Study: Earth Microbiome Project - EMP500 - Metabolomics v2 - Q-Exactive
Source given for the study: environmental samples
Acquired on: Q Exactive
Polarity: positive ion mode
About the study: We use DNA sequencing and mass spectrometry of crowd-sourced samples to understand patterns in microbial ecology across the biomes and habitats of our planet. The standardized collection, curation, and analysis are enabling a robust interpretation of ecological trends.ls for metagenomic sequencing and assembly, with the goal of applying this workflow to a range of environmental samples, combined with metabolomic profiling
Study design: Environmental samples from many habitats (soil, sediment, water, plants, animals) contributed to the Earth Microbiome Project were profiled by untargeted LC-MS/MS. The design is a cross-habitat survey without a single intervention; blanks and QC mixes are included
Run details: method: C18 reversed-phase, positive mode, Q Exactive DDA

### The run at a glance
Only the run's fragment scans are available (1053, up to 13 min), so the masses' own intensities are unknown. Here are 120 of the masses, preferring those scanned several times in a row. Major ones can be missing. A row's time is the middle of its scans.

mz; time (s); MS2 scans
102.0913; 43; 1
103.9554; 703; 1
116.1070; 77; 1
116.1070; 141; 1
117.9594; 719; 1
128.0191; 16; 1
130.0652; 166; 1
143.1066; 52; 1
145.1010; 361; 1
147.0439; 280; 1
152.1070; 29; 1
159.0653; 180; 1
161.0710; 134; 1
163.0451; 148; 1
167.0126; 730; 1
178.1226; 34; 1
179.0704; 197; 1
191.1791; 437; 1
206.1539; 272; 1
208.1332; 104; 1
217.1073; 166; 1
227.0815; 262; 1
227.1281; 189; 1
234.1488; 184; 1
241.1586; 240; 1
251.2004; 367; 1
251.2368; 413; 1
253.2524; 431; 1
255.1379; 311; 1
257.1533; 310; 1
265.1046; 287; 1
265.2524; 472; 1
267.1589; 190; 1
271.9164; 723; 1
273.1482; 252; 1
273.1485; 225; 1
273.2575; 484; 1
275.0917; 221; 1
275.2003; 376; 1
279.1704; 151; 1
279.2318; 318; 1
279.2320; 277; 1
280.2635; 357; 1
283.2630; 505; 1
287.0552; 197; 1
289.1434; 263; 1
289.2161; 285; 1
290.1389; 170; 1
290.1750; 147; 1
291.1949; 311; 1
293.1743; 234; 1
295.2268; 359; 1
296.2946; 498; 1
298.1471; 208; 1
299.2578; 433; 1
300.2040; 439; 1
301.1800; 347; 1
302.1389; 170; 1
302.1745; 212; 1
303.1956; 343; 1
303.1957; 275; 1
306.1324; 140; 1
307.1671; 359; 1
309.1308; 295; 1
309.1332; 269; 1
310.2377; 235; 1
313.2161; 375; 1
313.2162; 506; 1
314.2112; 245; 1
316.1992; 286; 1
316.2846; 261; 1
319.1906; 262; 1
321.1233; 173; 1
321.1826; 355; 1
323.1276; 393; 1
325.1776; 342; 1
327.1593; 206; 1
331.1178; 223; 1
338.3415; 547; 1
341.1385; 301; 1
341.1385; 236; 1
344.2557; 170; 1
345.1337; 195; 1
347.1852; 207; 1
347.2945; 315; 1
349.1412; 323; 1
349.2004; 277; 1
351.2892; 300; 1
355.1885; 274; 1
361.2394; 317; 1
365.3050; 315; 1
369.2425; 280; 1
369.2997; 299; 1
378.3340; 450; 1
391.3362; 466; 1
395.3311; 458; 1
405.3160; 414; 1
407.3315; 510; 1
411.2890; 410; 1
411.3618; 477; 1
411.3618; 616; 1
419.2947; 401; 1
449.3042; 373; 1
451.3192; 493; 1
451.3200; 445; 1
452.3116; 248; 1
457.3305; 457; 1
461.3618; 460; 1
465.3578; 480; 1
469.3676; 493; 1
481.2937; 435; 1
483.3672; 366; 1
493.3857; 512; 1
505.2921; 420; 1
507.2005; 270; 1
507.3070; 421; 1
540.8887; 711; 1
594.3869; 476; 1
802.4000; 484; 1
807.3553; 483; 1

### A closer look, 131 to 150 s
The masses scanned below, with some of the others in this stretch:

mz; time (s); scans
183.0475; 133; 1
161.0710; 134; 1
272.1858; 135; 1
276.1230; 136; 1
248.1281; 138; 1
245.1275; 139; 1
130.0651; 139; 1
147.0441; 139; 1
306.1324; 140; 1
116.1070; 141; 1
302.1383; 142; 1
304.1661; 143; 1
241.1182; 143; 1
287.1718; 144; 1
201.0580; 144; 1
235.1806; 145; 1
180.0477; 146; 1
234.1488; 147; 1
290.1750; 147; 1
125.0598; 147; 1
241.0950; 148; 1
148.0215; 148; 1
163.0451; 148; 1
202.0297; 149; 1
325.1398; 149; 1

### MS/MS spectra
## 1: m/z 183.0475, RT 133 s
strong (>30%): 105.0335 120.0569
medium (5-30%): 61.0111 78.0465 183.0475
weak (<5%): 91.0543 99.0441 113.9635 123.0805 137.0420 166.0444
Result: C9H11O2S+; most likely C9H10O2S as [M+H]+. No structure assigned. Confidence 0.92.
Assigned peaks:
- m/z 61.0111 C2H5S+ loss of C7H6O2
- m/z 105.0335 C7H5O+ loss of C2H6OS
- m/z 120.0569 C8H8O+•
- m/z 183.0475 C9H11O2S+ (precursor)
Structure candidates for C9H10O2S [M+H]+, most likely first:
- 2-methylsulfinyl-1-phenylethanone, CS(=O)CC(=O)c1ccccc1 0.41
- none of these 0.59

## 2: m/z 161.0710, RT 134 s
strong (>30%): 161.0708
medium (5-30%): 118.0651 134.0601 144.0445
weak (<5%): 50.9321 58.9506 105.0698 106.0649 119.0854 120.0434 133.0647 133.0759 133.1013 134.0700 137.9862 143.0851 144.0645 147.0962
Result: C9H9N2O+; most likely C9H8N2O as [M+H]+. No structure assigned. Confidence 0.94.
Assigned peaks:
- m/z 105.0698 C8H9+ loss of CN2O
- m/z 106.0649 C7H8N+ loss of C2HNO
- m/z 118.0651 C8H8N+ loss of HNCO
- m/z 120.0434 C7H6NO+ loss of C2H3N
- m/z 133.0759 C8H9N2+ loss of CO
- m/z 134.0601 C8H8NO+ loss of HCN
- m/z 144.0445 C9H6NO+ loss of NH3
- m/z 161.0708 C9H9N2O+ (precursor)

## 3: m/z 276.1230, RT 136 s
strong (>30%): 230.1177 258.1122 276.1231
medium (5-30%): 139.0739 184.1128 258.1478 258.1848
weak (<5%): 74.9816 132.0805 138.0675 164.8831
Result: C15H18NO4+; most likely C15H17NO4 as [M+H]+. No structure assigned. Confidence 0.93.
Assigned peaks:
- m/z 132.0805 C9H10N+ loss of C6H8O4
- m/z 184.1128 C13H14N+ loss of C2H4O4
- m/z 230.1177 C14H16NO2+ loss of CH2O2
- m/z 258.1122 C15H16NO3+ loss of H2O
- m/z 276.1231 C15H18NO4+ (precursor)

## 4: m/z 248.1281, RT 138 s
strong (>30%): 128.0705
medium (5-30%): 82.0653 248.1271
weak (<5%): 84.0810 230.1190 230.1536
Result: C14H18NO3+; most likely C14H17NO3 as [M+H]+. No structure assigned. Confidence 0.79.
Assigned peaks:
- m/z 82.0653 C5H8N+ loss of C9H10O3
- m/z 128.0705 C6H10NO2+ loss of C8H8O
- m/z 248.1271 C14H18NO3+ (precursor)
Structure candidates for C14H17NO3 [M+H]+, most likely first:
- 3-(1-oxo-1-phenylpentan-3-yl)-1,3-oxazolidin-2-one, CCC(CC(=O)c1ccccc1)N1CCOC1=O 0.09
- O=C1CCCC2C(O)OCC(c3ccccc3)N12 0.05
- none of these 0.86

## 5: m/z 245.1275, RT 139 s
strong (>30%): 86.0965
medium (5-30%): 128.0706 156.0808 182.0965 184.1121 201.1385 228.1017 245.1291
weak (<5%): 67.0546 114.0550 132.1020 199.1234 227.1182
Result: Ion formula C14H17N2O2+; adduct and structure open. Confidence 1.00.
Assigned peaks:
- m/z 86.0965 C5H12N+ loss of C9H5NO2
- m/z 128.0706 C6H10NO2+ loss of C8H7N
- m/z 156.0808 C11H10N+ loss of C3H7NO2
- m/z 182.0965 C13H12N+ loss of CH5NO2
- m/z 184.1121 C13H14N+ loss of CH3NO2
- m/z 201.1385 C13H17N2+ loss of CO2
- m/z 228.1017 C14H14NO2+ loss of NH3
- m/z 245.1291 C14H17N2O2+ (precursor)

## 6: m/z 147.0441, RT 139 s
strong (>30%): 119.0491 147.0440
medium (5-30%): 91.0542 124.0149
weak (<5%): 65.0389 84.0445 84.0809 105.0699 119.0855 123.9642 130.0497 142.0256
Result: Ion formula C9H7O2+; adduct and structure open. Confidence 1.00.
Assigned peaks:
- m/z 91.0542 C7H7+ loss of C2O2
- m/z 119.0491 C8H7O+ loss of CO
- m/z 147.0440 C9H7O2+ (precursor)

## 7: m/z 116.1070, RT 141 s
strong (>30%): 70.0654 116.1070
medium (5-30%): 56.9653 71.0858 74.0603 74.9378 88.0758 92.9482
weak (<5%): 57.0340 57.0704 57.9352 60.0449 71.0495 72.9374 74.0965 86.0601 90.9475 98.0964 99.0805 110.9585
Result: Ion formula C6H14NO+; adduct and structure open. Confidence 1.00. Likely class: Fatty Acyls.
Assigned peaks:
- m/z 57.0340 C3H5O+ loss of C3H9N
- m/z 57.0704 C4H9+ loss of C2H5NO
- m/z 70.0654 C4H8N+ loss of C2H6O
- m/z 71.0858 C5H11+ loss of CH3NO
- m/z 74.0603 C3H8NO+ loss of C3H6
- m/z 88.0758 C4H10NO+ loss of C2H4
- m/z 99.0805 C6H11O+ loss of NH3
- m/z 116.1070 C6H14NO+ (precursor)

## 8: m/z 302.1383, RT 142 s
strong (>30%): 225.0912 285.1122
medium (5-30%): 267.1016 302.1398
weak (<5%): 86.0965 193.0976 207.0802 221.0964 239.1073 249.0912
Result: Ion formula C17H20NO4+; adduct and structure open. Confidence 0.98.
Assigned peaks:
- m/z 225.0912 C15H13O2+ loss of C2H7NO2
- m/z 267.1016 C17H15O3+ loss of H2O + NH3
- m/z 285.1122 C17H17O4+ loss of NH3
- m/z 302.1398 C17H20NO4+ (precursor)

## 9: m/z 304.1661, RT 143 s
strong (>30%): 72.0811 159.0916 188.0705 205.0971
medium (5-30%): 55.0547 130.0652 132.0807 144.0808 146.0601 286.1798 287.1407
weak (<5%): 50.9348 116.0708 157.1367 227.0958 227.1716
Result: Level 3: C16H21N3O3 | [M+H]+ | Val-trp or isomer | CC(C)C(N)C(=O)NC(Cc1c[nH]c2ccccc12)C(=O)O. Class: Organic acids and derivatives / Carboxylic acids and derivatives.
Assigned peaks:
- m/z 55.0547 C4H7+
- m/z 72.0811 C4H10N+
- m/z 116.0708 C5H10NO2+ loss of C11H12N2O
- m/z 130.0652 C9H8N+ loss of C7H14N2O3
- m/z 132.0807 C9H10N+ loss of C7H12N2O3
- m/z 144.0808 C10H10N+ loss of C6H12N2O3
- m/z 146.0601 C9H8NO+ loss of C7H14N2O2
- m/z 159.0916 C10H11N2+ loss of C6H11NO3
- m/z 188.0705 C11H10NO2+ loss of C5H12N2O
- m/z 205.0971 C11H13N2O2+ loss of C5H9NO

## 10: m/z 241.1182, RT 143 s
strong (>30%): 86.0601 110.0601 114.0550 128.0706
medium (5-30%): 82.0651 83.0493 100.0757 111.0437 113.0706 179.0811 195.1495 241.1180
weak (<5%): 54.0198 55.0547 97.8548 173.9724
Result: Ion formula C11H17N2O4+; adduct and structure open. Confidence 1.00.
Assigned peaks:
- m/z 82.0651 C5H8N+ loss of C6H9NO4
- m/z 83.0493 C5H7O+ loss of C6H10N2O3
- m/z 86.0601 C4H8NO+ loss of C7H9NO3
- m/z 100.0757 C5H10NO+ loss of C6H7NO3
- m/z 110.0601 C6H8NO+ loss of C5H9NO3
- m/z 111.0437 C6H7O2+ loss of C5H10N2O2
- m/z 113.0706 C5H9N2O+ loss of C6H8O3
- m/z 114.0550 C5H8NO2+ loss of C6H9NO2
- m/z 128.0706 C6H10NO2+ loss of C5H7NO2
- m/z 179.0811 C9H11N2O2+ loss of C2H6O2
- m/z 241.1180 C11H17N2O4+ (precursor)

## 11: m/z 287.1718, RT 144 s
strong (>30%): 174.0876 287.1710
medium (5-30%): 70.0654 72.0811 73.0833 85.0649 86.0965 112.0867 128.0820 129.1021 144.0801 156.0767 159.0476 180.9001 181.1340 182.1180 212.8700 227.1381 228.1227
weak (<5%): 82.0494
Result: C12H23N4O4+; most likely C12H22N4O4 as [M+H]+. No structure assigned. Confidence 0.93. Likely class: Carboxylic acids and derivatives.
Assigned peaks:
- m/z 70.0654 C4H8N+
- m/z 72.0811 C4H10N+
- m/z 85.0649 C5H9O+
- m/z 86.0965 C5H12N+
- m/z 112.0867 C5H10N3+ loss of C7H13NO4
- m/z 128.0820 C5H10N3O+ loss of C7H13NO3
- m/z 129.1021 C6H13N2O+ loss of C6H10N2O3
- m/z 144.0801 C10H10N+
- m/z 156.0767 C6H10N3O2+ loss of C6H13NO2
- m/z 174.0876 C6H12N3O3+ loss of C6H11NO
- m/z 181.1340 C10H17N2O+ loss of C2H6N2O3
- m/z 182.1180 C10H16NO2+ loss of C2H7N3O2
- m/z 227.1381 C11H19N2O3+ loss of CH4N2O
- m/z 228.1227 C11H18NO4+ loss of CH5N3
- m/z 287.1710 C12H23N4O4+ (precursor)

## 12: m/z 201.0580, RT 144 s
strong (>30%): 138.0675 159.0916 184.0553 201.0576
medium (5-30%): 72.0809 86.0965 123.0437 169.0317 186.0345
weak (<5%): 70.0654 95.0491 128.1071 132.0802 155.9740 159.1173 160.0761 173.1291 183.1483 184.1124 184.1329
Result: C9H13O3S+; most likely C9H12O3S as [M+H]+. No structure assigned. Confidence 0.93.
Assigned peaks:
- m/z 123.0437 C7H7O2+ loss of C2H6OS
- m/z 138.0675 C8H10O2+•
- m/z 169.0317 C8H9O2S+ loss of CH4O
- m/z 184.0553 C9H12O2S+•
- m/z 186.0345 C8H10O3S+•
- m/z 201.0576 C9H13O3S+ (precursor)
Structure candidates for C9H12O3S [M+H]+, most likely first:
- 1,4-dimethoxy-2-methylsulfinylbenzene, COc1ccc(OC)c(S(C)=O)c1 0.06
- 1,2-dimethoxy-4-methylsulfinylbenzene, COc1ccc(S(C)=O)cc1OC 0.06
- none of these 0.88

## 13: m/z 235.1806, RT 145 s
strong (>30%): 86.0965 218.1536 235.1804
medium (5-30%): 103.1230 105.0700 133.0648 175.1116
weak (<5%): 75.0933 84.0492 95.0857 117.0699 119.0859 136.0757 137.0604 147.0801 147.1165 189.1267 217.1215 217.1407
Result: C14H23N2O+; most likely C14H22N2O as [M+H]+. No structure assigned. Confidence 0.95.
Assigned peaks:
- m/z 86.0965 C5H12N+ loss of C9H11NO
- m/z 103.1230 C5H15N2+ loss of C9H8O
- m/z 105.0700 C8H9+ loss of C6H14N2O
- m/z 133.0648 C9H9O+ loss of C5H14N2
- m/z 175.1116 C12H15O+ loss of C2H8N2
- m/z 218.1536 C14H20NO+ loss of NH3
- m/z 235.1804 C14H23N2O+ (precursor)
Structure candidates for C14H22N2O [M+H]+, most likely first:
- N-(5-aminopentyl)-3-phenylpropanamide, NCCCCCNC(=O)CCc1ccccc1 (in silico) 0.13
- N-(5-aminopentyl)-2-(4-methylphenyl)acetamide, Cc1ccc(CC(=O)NCCCCCN)cc1 0.04
- none of these 0.83

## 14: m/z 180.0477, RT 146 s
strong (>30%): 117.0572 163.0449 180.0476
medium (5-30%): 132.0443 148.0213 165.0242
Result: C9H10NOS+; most likely C9H9NOS as [M+H]+. No structure assigned. Confidence 0.99. Likely class: Indoles and derivatives.
Assigned peaks:
- m/z 117.0572 C8H7N+•
- m/z 132.0443 C8H6NO+ loss of CH4S
- m/z 148.0213 C8H6NS+ loss of CH4O
- m/z 163.0449 C9H9NS+•
- m/z 165.0242 C8H7NOS+•
- m/z 180.0476 C9H10NOS+ (precursor)
Structure candidates for C9H9NOS [M+H]+, most likely first:
- 3-methylsulfinyl-1H-indole, CS(=O)c1c[nH]c2ccccc12 0.20
- none of these 0.80

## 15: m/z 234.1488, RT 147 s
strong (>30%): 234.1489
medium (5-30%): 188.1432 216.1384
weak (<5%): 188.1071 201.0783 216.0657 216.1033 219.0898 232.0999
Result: Ion formula C14H20NO2+; adduct and structure open. Confidence 0.98.
Assigned peaks:
- m/z 188.1071 C12H14NO+ loss of C2H6O
- m/z 188.1432 C13H18N+ loss of CH2O2
- m/z 216.1384 C14H18NO+ loss of H2O
- m/z 234.1489 C14H20NO2+ (precursor)

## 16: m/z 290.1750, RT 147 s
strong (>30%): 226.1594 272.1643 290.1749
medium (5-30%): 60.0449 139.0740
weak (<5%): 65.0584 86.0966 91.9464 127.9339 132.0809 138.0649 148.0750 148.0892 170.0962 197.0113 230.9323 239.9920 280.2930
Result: Ion formula C17H24NO3+; adduct and structure open. Confidence 1.00.
Assigned peaks:
- m/z 60.0449 C2H6NO+
- m/z 86.0966 C5H12N+
- m/z 132.0809 C9H10N+ loss of C8H14O3
- m/z 170.0962 C12H12N+ loss of C5H12O3
- m/z 226.1594 C16H20N+ loss of CH2O2 + H2O
- m/z 272.1643 C17H22NO2+ loss of H2O
- m/z 290.1749 C17H24NO3+ (precursor)

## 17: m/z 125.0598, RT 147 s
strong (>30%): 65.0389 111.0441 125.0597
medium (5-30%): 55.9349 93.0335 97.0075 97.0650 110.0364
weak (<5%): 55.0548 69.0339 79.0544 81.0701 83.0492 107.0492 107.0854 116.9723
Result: Ion formula C7H9O2+; adduct and structure open. Confidence 1.00.
Assigned peaks:
- m/z 65.0389 C5H5+ loss of C2H4O2
- m/z 79.0544 C6H7+ loss of CH2O2
- m/z 93.0335 C6H5O+ loss of CH4O
- m/z 97.0650 C6H9O+ loss of CO
- m/z 111.0441 C6H7O2+ loss of CH2
- m/z 125.0597 C7H9O2+ (precursor)
Structure candidates for C7H8O2 [M+H]+, most likely first:
- Guaiacol, COc1ccccc1O 0.27
- none of these 0.73

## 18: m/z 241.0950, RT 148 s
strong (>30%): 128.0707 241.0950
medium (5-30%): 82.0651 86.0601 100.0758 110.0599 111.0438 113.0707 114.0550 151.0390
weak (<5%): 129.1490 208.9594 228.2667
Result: Mass differences fit C2H8NO4P to 100.0758. By mass alone: 128.0707 C6H10NO2+, 114.0550 C5H8NO2+, 113.0707 C5H9N2O+, 111.0438 C6H7O2+, 110.0599 C6H8NO+, 100.0758 C5H10NO+, 86.0601 C4H8NO+, 82.0651 C5H8N+.

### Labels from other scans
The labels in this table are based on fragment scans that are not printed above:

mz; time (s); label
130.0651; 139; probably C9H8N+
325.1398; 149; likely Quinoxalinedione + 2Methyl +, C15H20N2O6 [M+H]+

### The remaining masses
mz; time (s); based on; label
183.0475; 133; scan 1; probably C9H10O2S [M+H]+
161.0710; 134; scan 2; probably C9H8N2O [M+H]+
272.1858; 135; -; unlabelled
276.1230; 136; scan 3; probably C15H17NO4 [M+H]+
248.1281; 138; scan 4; probably C14H17NO3 [M+H]+
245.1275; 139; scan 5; C14H17N2O2+
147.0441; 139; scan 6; C9H7O2+
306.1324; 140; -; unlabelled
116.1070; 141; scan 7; C6H14NO+
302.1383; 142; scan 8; C17H20NO4+
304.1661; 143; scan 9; tentatively Val-trp or an isomer, C16H21N3O3 [M+H]+
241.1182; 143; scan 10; C11H17N2O4+
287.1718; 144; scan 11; probably C12H22N4O4 [M+H]+
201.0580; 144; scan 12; probably C9H12O3S [M+H]+
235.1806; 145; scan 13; probably C14H22N2O [M+H]+
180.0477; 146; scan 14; probably C9H9NOS [M+H]+
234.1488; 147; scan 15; C14H20NO2+
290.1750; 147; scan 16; C17H24NO3+
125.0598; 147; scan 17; C7H9O2+
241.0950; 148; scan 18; unlabelled
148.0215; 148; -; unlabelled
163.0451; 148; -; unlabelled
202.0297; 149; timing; probably [M+Na]+ of the molecule that gives 180.0477 (C9H9NOS)

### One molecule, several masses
- At 146 s, 2 masses probably come from one molecule, C9H9NOS: 180.0477 [M+H]+ and 202.0297 [M+Na]+.